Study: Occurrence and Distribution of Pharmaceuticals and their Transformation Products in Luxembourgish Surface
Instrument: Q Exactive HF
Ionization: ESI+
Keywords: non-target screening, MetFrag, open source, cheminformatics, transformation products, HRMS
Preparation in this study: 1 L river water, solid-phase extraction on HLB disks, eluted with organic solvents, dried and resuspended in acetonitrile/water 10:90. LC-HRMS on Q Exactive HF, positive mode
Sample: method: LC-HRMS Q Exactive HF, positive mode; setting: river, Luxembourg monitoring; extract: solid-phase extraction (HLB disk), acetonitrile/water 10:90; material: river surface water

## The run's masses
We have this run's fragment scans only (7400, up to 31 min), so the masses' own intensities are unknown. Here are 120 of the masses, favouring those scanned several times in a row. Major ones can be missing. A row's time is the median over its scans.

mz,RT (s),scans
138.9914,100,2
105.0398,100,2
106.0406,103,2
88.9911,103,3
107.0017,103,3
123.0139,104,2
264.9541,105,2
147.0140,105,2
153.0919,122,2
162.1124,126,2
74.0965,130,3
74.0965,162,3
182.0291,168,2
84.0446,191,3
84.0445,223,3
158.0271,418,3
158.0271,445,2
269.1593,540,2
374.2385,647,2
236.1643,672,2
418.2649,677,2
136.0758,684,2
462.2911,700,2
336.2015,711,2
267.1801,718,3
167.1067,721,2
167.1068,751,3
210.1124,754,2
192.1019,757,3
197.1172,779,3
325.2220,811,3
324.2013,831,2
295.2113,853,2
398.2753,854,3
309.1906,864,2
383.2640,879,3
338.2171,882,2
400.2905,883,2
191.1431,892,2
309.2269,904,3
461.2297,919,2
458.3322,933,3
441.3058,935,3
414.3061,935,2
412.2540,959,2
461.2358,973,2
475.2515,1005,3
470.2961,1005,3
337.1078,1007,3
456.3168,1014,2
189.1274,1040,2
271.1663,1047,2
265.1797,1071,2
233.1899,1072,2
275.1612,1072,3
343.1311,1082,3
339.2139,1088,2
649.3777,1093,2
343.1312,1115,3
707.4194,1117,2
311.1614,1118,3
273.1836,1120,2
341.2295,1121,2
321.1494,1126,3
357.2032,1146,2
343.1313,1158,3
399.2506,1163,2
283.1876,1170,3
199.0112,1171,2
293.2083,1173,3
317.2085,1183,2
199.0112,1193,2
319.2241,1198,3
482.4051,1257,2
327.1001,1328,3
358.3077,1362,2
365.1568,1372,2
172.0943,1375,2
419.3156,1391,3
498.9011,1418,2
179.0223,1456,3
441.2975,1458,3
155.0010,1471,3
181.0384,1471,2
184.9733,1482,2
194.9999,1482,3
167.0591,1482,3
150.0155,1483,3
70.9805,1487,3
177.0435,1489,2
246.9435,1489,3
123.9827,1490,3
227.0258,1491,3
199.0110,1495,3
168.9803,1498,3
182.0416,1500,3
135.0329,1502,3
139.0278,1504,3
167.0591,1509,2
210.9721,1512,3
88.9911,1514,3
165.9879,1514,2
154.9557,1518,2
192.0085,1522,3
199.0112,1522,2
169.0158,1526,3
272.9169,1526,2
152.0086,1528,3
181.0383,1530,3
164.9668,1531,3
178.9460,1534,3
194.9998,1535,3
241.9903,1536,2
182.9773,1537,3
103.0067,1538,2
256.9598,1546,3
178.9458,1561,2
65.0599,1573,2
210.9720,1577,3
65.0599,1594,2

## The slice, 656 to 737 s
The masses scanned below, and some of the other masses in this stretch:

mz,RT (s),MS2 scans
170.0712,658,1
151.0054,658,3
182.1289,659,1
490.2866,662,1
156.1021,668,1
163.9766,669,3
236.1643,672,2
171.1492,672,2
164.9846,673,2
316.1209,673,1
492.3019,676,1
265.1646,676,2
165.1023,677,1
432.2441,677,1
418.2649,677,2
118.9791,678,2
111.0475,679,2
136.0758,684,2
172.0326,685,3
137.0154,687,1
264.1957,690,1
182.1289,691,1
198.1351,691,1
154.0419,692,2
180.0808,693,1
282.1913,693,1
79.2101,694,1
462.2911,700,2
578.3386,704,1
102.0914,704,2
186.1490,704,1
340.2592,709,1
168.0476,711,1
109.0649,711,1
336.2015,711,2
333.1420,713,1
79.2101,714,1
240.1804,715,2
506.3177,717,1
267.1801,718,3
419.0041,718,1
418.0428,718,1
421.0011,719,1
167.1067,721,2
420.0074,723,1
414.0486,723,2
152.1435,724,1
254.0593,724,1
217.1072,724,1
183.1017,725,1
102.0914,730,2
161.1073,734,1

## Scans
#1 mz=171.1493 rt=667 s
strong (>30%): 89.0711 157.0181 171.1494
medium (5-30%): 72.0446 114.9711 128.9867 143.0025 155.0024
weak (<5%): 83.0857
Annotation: Ion formula probably C9H19N2O+.

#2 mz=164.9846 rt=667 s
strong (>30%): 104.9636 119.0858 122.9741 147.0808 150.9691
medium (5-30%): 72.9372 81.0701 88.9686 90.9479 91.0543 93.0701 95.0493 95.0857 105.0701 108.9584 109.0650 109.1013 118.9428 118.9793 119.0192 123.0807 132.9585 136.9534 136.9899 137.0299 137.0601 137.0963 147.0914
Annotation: Likely iron adduct ion: FeC3H9O4+.

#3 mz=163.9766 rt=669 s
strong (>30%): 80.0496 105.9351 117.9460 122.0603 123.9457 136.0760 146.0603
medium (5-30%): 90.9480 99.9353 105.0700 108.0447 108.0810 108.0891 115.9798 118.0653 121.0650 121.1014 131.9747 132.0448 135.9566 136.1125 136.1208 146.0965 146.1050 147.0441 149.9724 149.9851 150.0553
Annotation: Likely inorganic or metal-containing ion. This scan alone may not settle the call.

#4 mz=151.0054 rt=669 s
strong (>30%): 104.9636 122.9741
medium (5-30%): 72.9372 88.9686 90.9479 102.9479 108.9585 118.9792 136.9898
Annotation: Likely inorganic or metal-containing ion.

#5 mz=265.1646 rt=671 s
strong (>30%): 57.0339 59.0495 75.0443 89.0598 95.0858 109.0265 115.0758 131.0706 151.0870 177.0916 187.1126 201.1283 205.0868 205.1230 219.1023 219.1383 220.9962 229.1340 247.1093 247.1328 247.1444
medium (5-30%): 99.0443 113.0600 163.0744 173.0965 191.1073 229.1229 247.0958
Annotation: Fragments with one fitting formula: 151.0870 C8H11N2O+, 131.0706 C6H11O3+, 115.0758 C6H11O2+, 89.0598 C4H9O2+, 75.0443 C3H7O2+, 59.0495 C3H7O+, 57.0339 C3H5O+. Possible markers: 89.0598 (polyethylene glycol unit). Formula: undetermined. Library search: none.

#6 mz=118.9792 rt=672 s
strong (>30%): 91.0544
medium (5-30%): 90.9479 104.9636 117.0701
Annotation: Formula: undetermined. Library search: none.

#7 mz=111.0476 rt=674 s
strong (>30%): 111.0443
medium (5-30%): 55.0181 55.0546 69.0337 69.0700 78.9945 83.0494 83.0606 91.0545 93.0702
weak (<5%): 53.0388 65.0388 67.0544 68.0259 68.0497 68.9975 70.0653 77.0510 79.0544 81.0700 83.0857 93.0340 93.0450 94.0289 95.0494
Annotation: Formula: undetermined. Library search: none.

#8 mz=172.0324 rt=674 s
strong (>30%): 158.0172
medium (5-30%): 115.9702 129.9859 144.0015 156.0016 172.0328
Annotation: Likely metal adduct ion.

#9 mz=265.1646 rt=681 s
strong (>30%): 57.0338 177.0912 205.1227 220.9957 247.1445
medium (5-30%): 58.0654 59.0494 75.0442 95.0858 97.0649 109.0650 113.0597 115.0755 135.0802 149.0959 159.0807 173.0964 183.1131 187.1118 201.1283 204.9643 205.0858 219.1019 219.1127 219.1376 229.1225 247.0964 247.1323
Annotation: Fragments with one fitting formula: 115.0755 C6H11O2+, 75.0442 C3H7O2+, 59.0494 C3H7O+, 58.0654 C3H8N+, 57.0338 C3H5O+. Formula: undetermined. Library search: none.

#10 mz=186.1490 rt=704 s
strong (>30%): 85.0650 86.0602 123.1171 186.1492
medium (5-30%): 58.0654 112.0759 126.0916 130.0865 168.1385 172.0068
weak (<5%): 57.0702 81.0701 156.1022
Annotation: Likely 4-hydroxy-2,2,6,6-tetramethylpiperidine-1-carbaldehyde, CC1(C)CC(O)CC(C)(C)N1C=O (C10H19NO2, [M+H]+).
Peak formulas, by exact mass: 57.0702 = C4H9+ | 58.0654 = C3H8N+ | 81.0701 = C6H9+ | 85.0650 = C5H9O+ | 86.0602 = C4H8NO+ | 112.0759 = C6H10NO+ (C4H10O lost) | 123.1171 = C9H15+ (CH5NO2 lost) | 126.0916 = C7H12NO+ (C3H8O lost) | 130.0865 = C6H12NO2+ (C4H8 lost) | 156.1022 = C8H14NO2+ (C2H6 lost) | 168.1385 = C10H18NO+ (H2O lost) | 186.1492 = precursor
Candidates for C10H19NO2 [M+H]+, with the chance of each: 4-hydroxy-2,2,6,6-tetramethylpiperidine-1-carbaldehyde, CC1(C)CC(O)CC(C)(C)N1C=O (0.73) | none of these (0.27)

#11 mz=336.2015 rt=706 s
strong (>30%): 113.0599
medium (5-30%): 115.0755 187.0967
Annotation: Ion formula C15H30NO7+; adduct and structure open.
Peak formulas, by exact mass: 113.0599 = C6H9O2+ | 115.0755 = C6H11O2+ | 187.0967 = C9H15O4+

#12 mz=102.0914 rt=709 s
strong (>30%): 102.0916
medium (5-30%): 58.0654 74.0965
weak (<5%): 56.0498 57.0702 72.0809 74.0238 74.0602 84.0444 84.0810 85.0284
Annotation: Ion formula C5H12NO+; adduct and structure open.
Peak formulas, by exact mass: 56.0498 = C3H6N+ (C2H6O lost) | 57.0702 = C4H9+ (CH3NO lost) | 58.0654 = C3H8N+ (C2H4O lost) | 72.0809 = C4H10N+ (CH2O lost) | 74.0602 = C3H8NO+ (C2H4 lost) | 74.0965 = C4H12N+ (CO lost) | 84.0810 = C5H10N+ (H2O lost) | 102.0916 = precursor

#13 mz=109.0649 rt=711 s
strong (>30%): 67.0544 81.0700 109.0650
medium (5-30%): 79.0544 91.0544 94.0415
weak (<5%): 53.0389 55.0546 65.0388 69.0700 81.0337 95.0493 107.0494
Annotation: Ion formula C7H9O+; adduct and structure open.
Peak formulas, by exact mass: 53.0389 = C4H5+ (C3H4O lost) | 55.0546 = C4H7+ (C3H2O lost) | 65.0388 = C5H5+ (C2H4O lost) | 67.0544 = C5H7+ (C2H2O lost) | 79.0544 = C6H7+ (CH2O lost) | 81.0337 = C5H5O+ (C2H4 lost) | 81.0700 = C6H9+ (CO lost) | 91.0544 = C7H7+ (H2O lost) | 94.0415 = C6H6O+• | 95.0493 = C6H7O+ (CH2 lost) | 109.0650 = precursor

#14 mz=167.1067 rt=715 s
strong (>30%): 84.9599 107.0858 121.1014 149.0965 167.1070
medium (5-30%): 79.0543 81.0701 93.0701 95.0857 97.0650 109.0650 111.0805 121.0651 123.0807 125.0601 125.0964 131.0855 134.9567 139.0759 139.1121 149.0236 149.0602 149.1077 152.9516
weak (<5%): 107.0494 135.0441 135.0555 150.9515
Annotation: Ion formula C10H15O2+; adduct and structure open.
Peak formulas, by exact mass: 79.0543 = C6H7+ (C4H8O2 lost) | 81.0701 = C6H9+ (C4H6O2 lost) | 93.0701 = C7H9+ (C3H6O2 lost) | 95.0857 = C7H11+ (C3H4O2 lost) | 97.0650 = C6H9O+ (C4H6O lost) | 107.0494 = C7H7O+ (C3H8O lost) | 107.0858 = C8H11+ (C2H4O2 lost) | 109.0650 = C7H9O+ (C3H6O lost) | 111.0805 = C7H11O+ (C3H4O lost) | 121.0651 = C8H9O+ (C2H6O lost) | 121.1014 = C9H13+ (CH2O2 lost) | 123.0807 = C8H11O+ (C2H4O lost) | 125.0601 = C7H9O2+ (C3H6 lost) | 125.0964 = C8H13O+ (C2H2O lost) | 131.0855 = C10H11+ (2 H2O lost) | 139.0759 = C8H11O2+ (C2H4 lost) | 139.1121 = C9H15O+ (CO lost) | 149.0965 = C10H13O+ (H2O lost) | 167.1070 = precursor

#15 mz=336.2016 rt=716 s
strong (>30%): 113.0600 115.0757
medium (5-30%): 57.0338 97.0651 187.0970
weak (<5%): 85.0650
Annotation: Ion C15H30NO7+, likely [M+NH4]+ of C15H26O7; structure open.
Peak formulas, by exact mass: 57.0338 = C3H5O+ | 85.0650 = C5H9O+ | 97.0651 = C6H9O+ | 113.0600 = C6H9O2+ | 115.0757 = C6H11O2+ | 187.0970 = C9H15O4+

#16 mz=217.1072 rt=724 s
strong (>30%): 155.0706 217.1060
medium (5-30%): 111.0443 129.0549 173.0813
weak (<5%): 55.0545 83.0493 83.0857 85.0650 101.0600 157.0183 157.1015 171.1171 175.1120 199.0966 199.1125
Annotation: Ion formula C10H17O5+; adduct and structure open.
Peak formulas, by exact mass: 55.0545 = C4H7+ | 83.0493 = C5H7O+ | 83.0857 = C6H11+ | 85.0650 = C5H9O+ | 101.0600 = C5H9O2+ | 111.0443 = C6H7O2+ | 129.0549 = C6H9O3+ (C4H8O2 lost) | 155.0706 = C8H11O3+ (C2H6O2 lost) | 173.0813 = C8H13O4+ (C2H4O lost) | 199.0966 = C10H15O4+ (H2O lost) | 217.1060 = precursor

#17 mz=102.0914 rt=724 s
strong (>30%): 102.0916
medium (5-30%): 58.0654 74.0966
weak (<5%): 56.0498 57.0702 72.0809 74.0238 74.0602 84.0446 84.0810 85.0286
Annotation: Ion formula C5H12NO+; adduct and structure open.
Peak formulas, by exact mass: 56.0498 = C3H6N+ (C2H6O lost) | 57.0702 = C4H9+ (CH3NO lost) | 58.0654 = C3H8N+ (C2H4O lost) | 72.0809 = C4H10N+ (CH2O lost) | 74.0602 = C3H8NO+ (C2H4 lost) | 74.0966 = C4H12N+ (CO lost) | 84.0810 = C5H10N+ (H2O lost) | 102.0916 = precursor

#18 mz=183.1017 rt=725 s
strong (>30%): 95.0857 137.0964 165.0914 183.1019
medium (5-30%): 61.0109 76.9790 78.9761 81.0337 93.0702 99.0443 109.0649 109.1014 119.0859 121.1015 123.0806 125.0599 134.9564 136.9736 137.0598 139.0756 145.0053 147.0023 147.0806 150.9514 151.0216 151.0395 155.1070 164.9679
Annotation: Ion C10H15O3+, likely [M+H]+ of C10H14O3; structure open.
Peak formulas, by exact mass: 81.0337 = C5H5O+ | 93.0702 = C7H9+ (C3H6O3 lost) | 95.0857 = C7H11+ (C3H4O3 lost) | 99.0443 = C5H7O2+ (C5H8O lost) | 109.0649 = C7H9O+ (C3H6O2 lost) | 109.1014 = C8H13+ (C2H2O3 lost) | 119.0859 = C9H11+ (CH2O2 + H2O lost) | 121.1015 = C9H13+ (CH2O3 lost) | 123.0806 = C8H11O+ (C2H4O2 lost) | 125.0599 = C7H9O2+ (C3H6O lost) | 137.0598 = C8H9O2+ (C2H6O lost) | 137.0964 = C9H13O+ (CH2O2 lost) | 139.0756 = C8H11O2+ (C2H4O lost) | 147.0806 = C10H11O+ (2 H2O lost) | 155.1070 = C9H15O2+ (CO lost) | 165.0914 = C10H13O2+ (H2O lost) | 183.1019 = precursor

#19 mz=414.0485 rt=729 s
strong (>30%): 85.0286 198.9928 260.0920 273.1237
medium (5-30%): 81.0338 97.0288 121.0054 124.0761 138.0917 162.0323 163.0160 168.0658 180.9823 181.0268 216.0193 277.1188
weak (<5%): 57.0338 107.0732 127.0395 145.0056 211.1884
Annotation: Ion formula C12H23Cl3NO8+; adduct and structure open.
Peak formulas, by exact mass: 57.0338 = C3H5O+ | 81.0338 = C5H5O+ | 85.0286 = C4H5O2+ | 97.0288 = C5H5O2+ | 121.0054 = C4H6ClO2+ | 127.0395 = C6H7O3+ | 145.0056 = C6H6ClO2+ | 162.0323 = C6H9ClNO2+ | 163.0160 = C6H8ClO3+ | 168.0658 = C8H10NO3+ | 180.9823 = C6H7Cl2O2+ | 181.0268 = C6H10ClO4+ | 198.9928 = C6H9Cl2O3+ | 216.0193 = C6H12Cl2NO3+

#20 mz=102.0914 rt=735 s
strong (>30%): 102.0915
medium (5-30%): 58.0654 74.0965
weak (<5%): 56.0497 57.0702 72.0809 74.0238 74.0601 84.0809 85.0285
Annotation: Ion formula C5H12NO+; adduct and structure open.
Peak formulas, by exact mass: 56.0497 = C3H6N+ (C2H6O lost) | 57.0702 = C4H9+ (CH3NO lost) | 58.0654 = C3H8N+ (C2H4O lost) | 72.0809 = C4H10N+ (CH2O lost) | 74.0601 = C3H8NO+ (C2H4 lost) | 74.0965 = C4H12N+ (CO lost) | 84.0809 = C5H10N+ (H2O lost) | 102.0915 = precursor

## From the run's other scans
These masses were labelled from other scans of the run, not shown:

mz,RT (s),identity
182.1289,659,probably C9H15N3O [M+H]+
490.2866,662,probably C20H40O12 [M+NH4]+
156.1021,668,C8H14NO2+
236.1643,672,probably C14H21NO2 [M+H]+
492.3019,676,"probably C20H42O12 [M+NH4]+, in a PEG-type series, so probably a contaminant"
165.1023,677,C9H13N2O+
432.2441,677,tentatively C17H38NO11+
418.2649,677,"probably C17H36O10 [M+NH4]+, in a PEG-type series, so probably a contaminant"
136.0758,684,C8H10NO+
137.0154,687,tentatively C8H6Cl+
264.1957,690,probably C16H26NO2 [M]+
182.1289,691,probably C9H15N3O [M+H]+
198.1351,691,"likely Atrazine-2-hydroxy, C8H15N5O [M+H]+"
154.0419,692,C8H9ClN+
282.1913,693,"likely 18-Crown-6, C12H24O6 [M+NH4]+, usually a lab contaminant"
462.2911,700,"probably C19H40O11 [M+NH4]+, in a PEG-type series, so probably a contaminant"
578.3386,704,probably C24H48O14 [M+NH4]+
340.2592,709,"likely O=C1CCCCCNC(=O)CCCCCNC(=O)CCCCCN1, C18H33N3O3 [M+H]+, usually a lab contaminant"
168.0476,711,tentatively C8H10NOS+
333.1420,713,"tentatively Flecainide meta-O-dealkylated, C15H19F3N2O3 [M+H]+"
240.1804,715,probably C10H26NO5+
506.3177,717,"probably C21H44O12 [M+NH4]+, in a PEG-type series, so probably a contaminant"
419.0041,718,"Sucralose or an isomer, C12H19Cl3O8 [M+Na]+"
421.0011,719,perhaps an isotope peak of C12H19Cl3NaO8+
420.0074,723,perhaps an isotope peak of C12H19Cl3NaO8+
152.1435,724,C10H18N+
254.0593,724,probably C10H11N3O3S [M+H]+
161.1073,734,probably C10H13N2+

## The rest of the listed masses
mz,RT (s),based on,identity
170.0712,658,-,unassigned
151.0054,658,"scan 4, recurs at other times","probably an inorganic or metal-containing ion (perhaps background, or a peak's tail)"
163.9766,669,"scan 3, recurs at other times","probably an inorganic or metal-containing ion (perhaps background, or a peak's tail)"
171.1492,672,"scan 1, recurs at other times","tentatively C9H19N2O+ (perhaps background, or a peak's tail)"
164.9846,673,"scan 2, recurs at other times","probably an iron adduct ion (perhaps background, or a peak's tail)"
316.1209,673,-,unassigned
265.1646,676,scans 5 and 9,unassigned
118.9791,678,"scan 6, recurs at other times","unassigned (perhaps background, or a peak's tail)"
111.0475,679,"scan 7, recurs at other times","unassigned (perhaps background, or a peak's tail)"
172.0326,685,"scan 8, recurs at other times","probably a metal adduct ion (perhaps background, or a peak's tail)"
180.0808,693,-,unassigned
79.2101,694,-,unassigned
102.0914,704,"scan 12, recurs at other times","C5H12NO+ (perhaps background, or a peak's tail)"
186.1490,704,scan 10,"likely 4-hydroxy-2,2,6,6-tetramethylpiperidine-1-carbaldehyde, C10H19NO2 [M+H]+"
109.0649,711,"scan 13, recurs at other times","C7H9O+ (perhaps background, or a peak's tail)"
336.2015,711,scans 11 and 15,probably C15H26O7 [M+NH4]+
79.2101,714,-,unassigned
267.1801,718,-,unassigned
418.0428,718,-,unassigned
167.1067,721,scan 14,C10H15O2+
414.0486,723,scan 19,C12H23Cl3NO8+
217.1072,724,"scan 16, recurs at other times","C10H17O5+ (perhaps background, or a peak's tail)"
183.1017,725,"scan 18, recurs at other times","probably C10H14O3 [M+H]+ (perhaps background, or a peak's tail)"
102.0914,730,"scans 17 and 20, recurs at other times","C5H12NO+ (perhaps background, or a peak's tail)"